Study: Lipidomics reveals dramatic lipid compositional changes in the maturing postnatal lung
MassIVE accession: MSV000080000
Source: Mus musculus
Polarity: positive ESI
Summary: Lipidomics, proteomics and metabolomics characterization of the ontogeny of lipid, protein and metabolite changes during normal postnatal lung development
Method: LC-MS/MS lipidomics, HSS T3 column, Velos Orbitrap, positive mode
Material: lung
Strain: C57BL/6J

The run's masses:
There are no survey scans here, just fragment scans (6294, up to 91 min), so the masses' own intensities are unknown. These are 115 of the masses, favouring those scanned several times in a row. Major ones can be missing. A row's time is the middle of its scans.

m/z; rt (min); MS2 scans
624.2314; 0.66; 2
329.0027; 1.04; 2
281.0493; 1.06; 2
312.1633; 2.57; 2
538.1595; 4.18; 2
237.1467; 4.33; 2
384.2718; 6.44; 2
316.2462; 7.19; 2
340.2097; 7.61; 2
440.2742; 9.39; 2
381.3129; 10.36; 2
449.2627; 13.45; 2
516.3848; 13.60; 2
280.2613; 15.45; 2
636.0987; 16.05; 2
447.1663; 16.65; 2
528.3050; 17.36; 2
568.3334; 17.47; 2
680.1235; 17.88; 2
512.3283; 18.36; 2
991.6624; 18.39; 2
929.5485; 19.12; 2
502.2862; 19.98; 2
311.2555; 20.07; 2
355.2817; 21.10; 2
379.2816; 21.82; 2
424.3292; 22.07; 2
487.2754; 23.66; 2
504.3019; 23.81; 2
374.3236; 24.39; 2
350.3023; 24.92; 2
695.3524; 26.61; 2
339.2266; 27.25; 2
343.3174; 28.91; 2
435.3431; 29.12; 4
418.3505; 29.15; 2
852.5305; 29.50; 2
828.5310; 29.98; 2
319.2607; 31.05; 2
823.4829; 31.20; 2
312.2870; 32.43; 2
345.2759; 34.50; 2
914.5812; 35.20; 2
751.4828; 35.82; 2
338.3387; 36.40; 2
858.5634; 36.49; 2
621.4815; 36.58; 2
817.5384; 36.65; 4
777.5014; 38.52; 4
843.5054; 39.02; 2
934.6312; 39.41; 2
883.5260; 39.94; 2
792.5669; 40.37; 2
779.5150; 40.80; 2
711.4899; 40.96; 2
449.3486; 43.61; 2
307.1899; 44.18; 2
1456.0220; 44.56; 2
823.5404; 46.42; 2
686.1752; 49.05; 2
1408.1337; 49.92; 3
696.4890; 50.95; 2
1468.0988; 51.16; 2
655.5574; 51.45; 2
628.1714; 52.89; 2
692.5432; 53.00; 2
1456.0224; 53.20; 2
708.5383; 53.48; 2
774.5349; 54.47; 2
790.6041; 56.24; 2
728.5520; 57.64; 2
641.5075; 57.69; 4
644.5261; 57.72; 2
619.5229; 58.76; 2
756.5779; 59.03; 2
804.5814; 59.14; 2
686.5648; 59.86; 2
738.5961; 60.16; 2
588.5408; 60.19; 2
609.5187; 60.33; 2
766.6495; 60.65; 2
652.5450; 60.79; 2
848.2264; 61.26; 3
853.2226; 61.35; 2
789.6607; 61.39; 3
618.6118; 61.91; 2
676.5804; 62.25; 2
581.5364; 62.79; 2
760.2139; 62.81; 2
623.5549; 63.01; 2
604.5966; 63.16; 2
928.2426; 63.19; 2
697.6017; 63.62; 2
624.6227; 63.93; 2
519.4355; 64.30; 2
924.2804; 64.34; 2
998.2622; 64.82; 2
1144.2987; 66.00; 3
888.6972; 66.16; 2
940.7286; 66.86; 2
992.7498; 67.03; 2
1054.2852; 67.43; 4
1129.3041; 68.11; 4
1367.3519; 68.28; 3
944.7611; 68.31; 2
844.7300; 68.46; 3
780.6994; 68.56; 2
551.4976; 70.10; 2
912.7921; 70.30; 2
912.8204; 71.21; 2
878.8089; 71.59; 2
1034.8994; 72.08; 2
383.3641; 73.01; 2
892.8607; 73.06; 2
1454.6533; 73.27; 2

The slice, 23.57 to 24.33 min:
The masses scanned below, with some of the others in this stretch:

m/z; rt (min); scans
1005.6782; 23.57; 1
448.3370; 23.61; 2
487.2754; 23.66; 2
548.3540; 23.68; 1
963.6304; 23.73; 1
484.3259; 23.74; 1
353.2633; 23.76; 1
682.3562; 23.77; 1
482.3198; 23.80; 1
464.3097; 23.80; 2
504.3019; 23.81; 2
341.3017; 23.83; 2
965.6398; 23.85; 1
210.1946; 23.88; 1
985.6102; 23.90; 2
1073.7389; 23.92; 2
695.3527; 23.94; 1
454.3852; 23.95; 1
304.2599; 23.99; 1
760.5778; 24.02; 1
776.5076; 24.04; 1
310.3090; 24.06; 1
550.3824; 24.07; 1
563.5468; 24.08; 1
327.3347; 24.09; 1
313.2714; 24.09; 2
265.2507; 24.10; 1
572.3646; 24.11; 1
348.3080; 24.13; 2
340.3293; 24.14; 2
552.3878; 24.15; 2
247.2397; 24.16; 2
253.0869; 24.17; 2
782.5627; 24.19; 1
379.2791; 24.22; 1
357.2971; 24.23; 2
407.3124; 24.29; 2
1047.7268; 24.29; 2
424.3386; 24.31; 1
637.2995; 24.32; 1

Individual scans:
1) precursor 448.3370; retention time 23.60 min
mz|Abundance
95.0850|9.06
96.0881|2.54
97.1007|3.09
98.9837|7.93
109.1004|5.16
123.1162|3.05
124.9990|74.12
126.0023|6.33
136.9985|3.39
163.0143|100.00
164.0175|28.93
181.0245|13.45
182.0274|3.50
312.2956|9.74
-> Ion formula probably C27H46NO4+. This scan alone may not settle the call. Much of the strong signal is not assigned to this ion.

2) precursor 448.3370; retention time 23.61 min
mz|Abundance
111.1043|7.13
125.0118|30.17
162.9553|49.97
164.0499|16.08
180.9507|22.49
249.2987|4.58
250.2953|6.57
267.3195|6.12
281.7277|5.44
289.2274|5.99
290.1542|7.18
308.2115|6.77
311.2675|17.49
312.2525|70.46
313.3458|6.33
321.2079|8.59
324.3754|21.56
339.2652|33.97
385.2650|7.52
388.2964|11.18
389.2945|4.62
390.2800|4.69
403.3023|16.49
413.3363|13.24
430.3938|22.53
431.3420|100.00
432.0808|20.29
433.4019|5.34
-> Ion formula probably C27H46NO4+. This scan alone may not settle the call.

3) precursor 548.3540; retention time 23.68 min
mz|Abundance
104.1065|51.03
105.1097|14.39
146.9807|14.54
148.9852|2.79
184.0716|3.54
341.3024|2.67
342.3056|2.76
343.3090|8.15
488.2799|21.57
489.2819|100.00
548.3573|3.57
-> Precursor loses C3H9N to 489.2819. Fragments with one fitting formula: 104.1065 C5H14NO+.

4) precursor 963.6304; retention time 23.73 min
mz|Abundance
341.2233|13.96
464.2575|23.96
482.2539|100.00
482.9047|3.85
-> Ion formula probably C46H97N2O14P2+. This scan alone may not settle the call. Confidence 0.83.
Peak assignments:
  m/z 482.2539 C25H42NO4P2+

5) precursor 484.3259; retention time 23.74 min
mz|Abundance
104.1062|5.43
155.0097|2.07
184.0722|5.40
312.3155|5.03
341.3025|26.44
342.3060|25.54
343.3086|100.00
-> Precursor loses C2H8NO4P to 343.3086. Fragments with one fitting formula: 104.1062 C5H14NO+.

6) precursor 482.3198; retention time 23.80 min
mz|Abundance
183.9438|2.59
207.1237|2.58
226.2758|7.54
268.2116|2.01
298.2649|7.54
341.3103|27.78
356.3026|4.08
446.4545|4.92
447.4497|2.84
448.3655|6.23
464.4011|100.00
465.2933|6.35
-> Ion formula probably C23H49NO7P+. This ion alone may not settle the call. Much of the strong signal is not assigned to this ion.

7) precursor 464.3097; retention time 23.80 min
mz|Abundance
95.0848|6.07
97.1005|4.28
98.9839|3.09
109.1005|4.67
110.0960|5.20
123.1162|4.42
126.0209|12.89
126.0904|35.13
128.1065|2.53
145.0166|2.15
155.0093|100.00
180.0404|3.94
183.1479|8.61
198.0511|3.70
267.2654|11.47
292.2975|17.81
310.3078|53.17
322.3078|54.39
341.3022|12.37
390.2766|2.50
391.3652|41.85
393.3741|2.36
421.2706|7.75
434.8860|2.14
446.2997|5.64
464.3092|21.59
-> Ion formula C23H47NO6P+; adduct and structure open. Confidence 0.99. Class: Glycerophospholipids.
Peak assignments:
  m/z 95.0848 C7H11+
  m/z 97.1005 C7H13+
  m/z 109.1005 C8H13+
  m/z 110.0960 C7H12N+
  m/z 123.1162 C9H15+
  m/z 126.0904 C7H12NO+
  m/z 155.0093 C3H8O5P+
  m/z 267.2654 C18H35O+
  m/z 292.2975 C20H38N+
  m/z 310.3078 C20H40NO+
  m/z 322.3078 C21H40NO+
  m/z 341.3022 C21H41O3+
  m/z 446.2997 C23H45NO5P+ (loss of H2O)
  m/z 464.3092 precursor

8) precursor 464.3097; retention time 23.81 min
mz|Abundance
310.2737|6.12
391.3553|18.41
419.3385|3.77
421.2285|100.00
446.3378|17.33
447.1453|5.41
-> Ion formula C23H47NO6P+; adduct and structure open. This scan alone may not settle the call. Much of the strong signal is not assigned to this ion.

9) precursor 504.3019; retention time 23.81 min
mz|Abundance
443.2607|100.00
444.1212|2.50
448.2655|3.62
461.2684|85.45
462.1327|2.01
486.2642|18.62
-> Ion formula probably C23H48NNaO7P+. Much of the strong signal is not assigned to this ion.

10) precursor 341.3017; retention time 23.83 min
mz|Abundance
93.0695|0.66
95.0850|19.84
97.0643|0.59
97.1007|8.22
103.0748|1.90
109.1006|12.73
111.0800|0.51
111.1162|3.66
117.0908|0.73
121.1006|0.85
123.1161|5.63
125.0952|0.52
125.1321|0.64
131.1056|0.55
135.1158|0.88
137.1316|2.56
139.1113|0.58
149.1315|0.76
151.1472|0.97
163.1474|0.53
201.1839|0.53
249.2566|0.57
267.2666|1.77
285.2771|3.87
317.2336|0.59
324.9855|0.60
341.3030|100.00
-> Ion formula C21H41O3+; adduct and structure open. Confidence 1.00.
Peak assignments:
  m/z 95.0850 C7H11+
  m/z 97.1007 C7H13+
  m/z 103.0748 C5H11O2+
  m/z 109.1006 C8H13+
  m/z 111.1162 C8H15+
  m/z 121.1006 C9H13+
  m/z 123.1161 C9H15+
  m/z 135.1158 C10H15+
  m/z 137.1316 C10H17+
  m/z 151.1472 C11H19+
  m/z 267.2666 C18H35O+ (loss of C3H6O2)
  m/z 285.2771 C18H37O2+ (loss of C3H4O)
  m/z 341.3030 precursor

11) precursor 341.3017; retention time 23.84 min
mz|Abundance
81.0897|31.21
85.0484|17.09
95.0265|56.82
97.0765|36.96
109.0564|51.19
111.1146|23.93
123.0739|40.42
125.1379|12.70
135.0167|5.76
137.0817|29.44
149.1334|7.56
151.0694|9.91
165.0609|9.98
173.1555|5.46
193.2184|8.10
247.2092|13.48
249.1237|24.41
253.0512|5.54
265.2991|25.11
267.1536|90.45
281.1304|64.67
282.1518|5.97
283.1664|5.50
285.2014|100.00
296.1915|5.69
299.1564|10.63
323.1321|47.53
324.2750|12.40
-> Ion formula C21H41O3+; adduct and structure open. This scan alone may not settle the call. Much of the strong signal is not assigned to this ion.

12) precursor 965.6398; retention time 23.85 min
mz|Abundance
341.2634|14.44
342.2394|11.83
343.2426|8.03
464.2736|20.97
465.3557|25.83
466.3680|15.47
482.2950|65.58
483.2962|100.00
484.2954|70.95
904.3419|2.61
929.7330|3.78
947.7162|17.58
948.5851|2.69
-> Ion formula probably C46H97N2O14P2+. What was isolated is the M+2 isotope of that ion. Confidence 0.67.

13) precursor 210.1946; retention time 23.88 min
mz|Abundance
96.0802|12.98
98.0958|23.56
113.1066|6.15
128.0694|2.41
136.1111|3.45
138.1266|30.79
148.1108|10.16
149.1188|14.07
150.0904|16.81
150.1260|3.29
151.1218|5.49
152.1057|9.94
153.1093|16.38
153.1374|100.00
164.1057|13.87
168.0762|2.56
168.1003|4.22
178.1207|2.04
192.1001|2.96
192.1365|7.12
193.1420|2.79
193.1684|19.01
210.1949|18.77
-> Ion C12H24N3+, likely [M+H]+ of C12H23N3; structure open. Confidence 0.83.
Peak assignments:
  m/z 96.0802 C6H10N+
  m/z 98.0958 C6H12N+
  m/z 113.1066 C6H13N2+ (loss of C6H11N)
  m/z 138.1266 C9H16N+ (loss of C3H8N2)
  m/z 149.1188 C10H15N+•
  m/z 151.1218 C9H15N2+ (loss of C3H9N)
  m/z 153.1374 C9H17N2+ (loss of C3H7N)
  m/z 193.1684 C12H21N2+ (loss of NH3)
  m/z 210.1949 precursor

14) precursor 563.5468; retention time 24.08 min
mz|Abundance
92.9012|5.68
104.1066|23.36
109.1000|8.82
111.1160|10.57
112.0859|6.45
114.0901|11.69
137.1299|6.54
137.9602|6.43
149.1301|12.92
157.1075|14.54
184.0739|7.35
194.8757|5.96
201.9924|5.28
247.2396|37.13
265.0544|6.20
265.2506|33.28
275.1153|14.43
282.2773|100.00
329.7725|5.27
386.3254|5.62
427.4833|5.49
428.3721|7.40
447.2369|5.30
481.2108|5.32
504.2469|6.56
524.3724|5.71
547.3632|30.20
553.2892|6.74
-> Ion formula probably C36H71N2O2+. Confidence 0.52.
Peak assignments:
  m/z 104.1066 C5H14NO+
  m/z 109.1000 C8H13+
  m/z 111.1160 C8H15+
  m/z 114.0901 C6H12NO+
  m/z 247.2396 C18H31+
  m/z 265.2506 C18H33O+
  m/z 282.2773 C18H36NO+

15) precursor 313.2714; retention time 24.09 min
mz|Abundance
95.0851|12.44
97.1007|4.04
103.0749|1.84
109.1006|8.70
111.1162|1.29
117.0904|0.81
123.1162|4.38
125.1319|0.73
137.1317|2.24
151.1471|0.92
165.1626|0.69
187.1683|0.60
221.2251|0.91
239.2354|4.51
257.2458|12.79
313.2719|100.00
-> Ion formula C19H37O3+; adduct and structure open. Confidence 1.00. Class: Glycerolipids.
Peak assignments:
  m/z 95.0851 C7H11+
  m/z 97.1007 C7H13+
  m/z 103.0749 C5H11O2+
  m/z 109.1006 C8H13+
  m/z 111.1162 C8H15+
  m/z 117.0904 C6H13O2+
  m/z 123.1162 C9H15+
  m/z 125.1319 C9H17+
  m/z 137.1317 C10H17+
  m/z 151.1471 C11H19+
  m/z 165.1626 C12H21+
  m/z 187.1683 C11H23O2+
  m/z 221.2251 C16H29+ (loss of C3H8O3)
  m/z 239.2354 C16H31O+ (loss of C3H6O2)
  m/z 257.2458 C16H33O2+ (loss of C3H4O)
  m/z 313.2719 precursor

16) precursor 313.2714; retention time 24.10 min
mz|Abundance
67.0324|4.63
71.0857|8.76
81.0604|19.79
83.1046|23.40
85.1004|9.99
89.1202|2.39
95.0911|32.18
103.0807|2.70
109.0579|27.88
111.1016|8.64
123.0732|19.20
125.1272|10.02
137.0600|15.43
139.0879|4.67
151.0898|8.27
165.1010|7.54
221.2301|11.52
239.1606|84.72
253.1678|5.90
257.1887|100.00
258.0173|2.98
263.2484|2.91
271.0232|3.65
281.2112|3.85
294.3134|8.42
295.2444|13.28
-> Ion formula C19H37O3+; adduct and structure open. This scan alone may not settle the call. Much of the strong signal is not assigned to this ion.

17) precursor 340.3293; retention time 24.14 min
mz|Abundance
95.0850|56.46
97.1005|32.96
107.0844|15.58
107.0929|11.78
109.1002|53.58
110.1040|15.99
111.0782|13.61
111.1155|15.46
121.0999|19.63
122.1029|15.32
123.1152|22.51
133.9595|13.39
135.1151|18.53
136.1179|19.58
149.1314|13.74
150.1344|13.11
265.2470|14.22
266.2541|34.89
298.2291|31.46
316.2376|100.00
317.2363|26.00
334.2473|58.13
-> Fragments with one fitting formula: 121.0999 C9H13+, 111.1155 C8H15+, 109.1002 C8H13+, 107.0844 C8H11+, 97.1005 C7H13+, 95.0850 C7H11+.

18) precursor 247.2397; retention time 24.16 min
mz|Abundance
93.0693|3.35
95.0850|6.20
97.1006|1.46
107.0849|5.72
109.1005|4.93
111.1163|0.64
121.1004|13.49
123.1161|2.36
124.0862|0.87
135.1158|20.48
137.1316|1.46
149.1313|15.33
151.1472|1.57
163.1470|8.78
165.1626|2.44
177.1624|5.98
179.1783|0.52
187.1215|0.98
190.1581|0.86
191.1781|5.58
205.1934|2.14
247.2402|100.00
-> Ion formula C18H31+; adduct and structure open. Confidence 1.00.
Peak assignments:
  m/z 93.0693 C7H9+
  m/z 95.0850 C7H11+
  m/z 97.1006 C7H13+
  m/z 107.0849 C8H11+
  m/z 109.1005 C8H13+
  m/z 121.1004 C9H13+
  m/z 123.1161 C9H15+
  m/z 135.1158 C10H15+
  m/z 137.1316 C10H17+
  m/z 149.1313 C11H17+ (loss of C7H14)
  m/z 151.1472 C11H19+ (loss of C7H12)
  m/z 163.1470 C12H19+ (loss of C6H12)
  m/z 165.1626 C12H21+ (loss of C6H10)
  m/z 177.1624 C13H21+ (loss of C5H10)
  m/z 191.1781 C14H23+ (loss of C4H8)
  m/z 205.1934 C15H25+ (loss of C3H6)
  m/z 247.2402 precursor

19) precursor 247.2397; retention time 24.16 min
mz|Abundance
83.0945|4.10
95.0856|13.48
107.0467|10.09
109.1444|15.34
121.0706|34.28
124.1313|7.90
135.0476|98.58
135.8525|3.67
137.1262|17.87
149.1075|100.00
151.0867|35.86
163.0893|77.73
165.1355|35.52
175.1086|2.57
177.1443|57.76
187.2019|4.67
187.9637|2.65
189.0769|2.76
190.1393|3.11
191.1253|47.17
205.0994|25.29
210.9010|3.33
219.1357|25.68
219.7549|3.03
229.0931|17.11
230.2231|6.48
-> Ion formula C18H31+; adduct and structure open. This scan alone may not settle the call. Much of the strong signal is not assigned to this ion.

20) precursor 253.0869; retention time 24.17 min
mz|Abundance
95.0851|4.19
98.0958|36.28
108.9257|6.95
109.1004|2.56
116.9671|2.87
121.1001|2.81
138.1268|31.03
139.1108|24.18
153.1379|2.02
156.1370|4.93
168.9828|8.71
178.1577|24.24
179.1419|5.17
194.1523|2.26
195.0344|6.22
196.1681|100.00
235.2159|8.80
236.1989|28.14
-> Fragments with one fitting formula: 139.1108 C9H15O+.

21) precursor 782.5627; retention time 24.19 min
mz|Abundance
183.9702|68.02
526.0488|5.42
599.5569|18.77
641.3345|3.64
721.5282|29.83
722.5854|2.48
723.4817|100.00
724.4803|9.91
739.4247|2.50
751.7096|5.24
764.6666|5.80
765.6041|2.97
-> Ion formula probably C44H81NO8P+.

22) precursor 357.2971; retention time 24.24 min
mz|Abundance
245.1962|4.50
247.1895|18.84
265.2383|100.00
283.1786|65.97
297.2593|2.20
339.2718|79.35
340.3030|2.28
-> Ion formula C21H41O4+; adduct and structure open. This scan alone may not settle the call. Much of the strong signal is not assigned to this ion.

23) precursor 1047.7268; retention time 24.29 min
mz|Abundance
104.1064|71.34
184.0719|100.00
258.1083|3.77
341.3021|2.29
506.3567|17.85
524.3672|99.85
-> Ion formula C52H109N2O14P2+; adduct and structure open. Confidence 0.99.
Peak assignments:
  m/z 104.1064 C5H14NO+
  m/z 184.0719 C5H15NO4P+
  m/z 506.3567 C26H53NO6P+

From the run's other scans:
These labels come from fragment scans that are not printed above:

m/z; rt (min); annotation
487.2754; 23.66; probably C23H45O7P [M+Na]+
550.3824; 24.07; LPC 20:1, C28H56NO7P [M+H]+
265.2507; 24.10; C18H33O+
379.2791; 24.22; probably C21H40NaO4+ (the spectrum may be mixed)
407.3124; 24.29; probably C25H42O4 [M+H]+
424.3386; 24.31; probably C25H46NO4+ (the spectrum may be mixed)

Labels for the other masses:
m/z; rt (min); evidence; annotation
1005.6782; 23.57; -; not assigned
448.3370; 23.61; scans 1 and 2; tentatively C27H46NO4+ (the spectrum may be mixed)
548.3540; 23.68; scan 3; not assigned
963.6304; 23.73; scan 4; tentatively C46H97N2O14P2+
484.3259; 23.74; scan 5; not assigned
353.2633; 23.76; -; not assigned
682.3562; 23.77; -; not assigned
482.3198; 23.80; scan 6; tentatively C23H49NO7P+ (the spectrum may be mixed)
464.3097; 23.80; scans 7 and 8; C23H47NO6P+
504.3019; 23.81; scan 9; tentatively C23H48NNaO7P+ (the spectrum may be mixed)
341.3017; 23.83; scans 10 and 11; C21H41O3+
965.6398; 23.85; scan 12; perhaps an isotope peak of C46H97N2O14P2+
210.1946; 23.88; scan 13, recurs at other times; probably C12H23N3 [M+H]+ (perhaps background, or a peak's tail)
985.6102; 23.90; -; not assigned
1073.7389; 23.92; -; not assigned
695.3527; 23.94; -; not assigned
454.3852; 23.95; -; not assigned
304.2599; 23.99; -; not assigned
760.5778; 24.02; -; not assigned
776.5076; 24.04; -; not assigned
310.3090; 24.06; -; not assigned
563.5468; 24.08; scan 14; tentatively C36H71N2O2+
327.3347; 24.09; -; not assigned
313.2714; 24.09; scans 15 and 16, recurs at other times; C19H37O3+ (perhaps background, or a peak's tail)
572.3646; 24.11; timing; probably [M+Na]+ of the molecule that gives 550.3824 (LPC 20:1)
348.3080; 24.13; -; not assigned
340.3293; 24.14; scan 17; not assigned
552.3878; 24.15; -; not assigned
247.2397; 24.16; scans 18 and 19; C18H31+
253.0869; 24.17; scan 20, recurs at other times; not assigned (perhaps background, or a peak's tail)
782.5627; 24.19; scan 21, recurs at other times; tentatively C44H81NO8P+ (perhaps background, or a peak's tail)
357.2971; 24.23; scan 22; probably C21H41O4+ (the spectrum may be mixed)
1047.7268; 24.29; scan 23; C52H109N2O14P2+
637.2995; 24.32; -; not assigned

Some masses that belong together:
- At 24.07 min, 2 masses probably come from one molecule, LPC 20:1 (C28H56NO7P): 550.3824 [M+H]+ and 572.3646 [M+Na]+.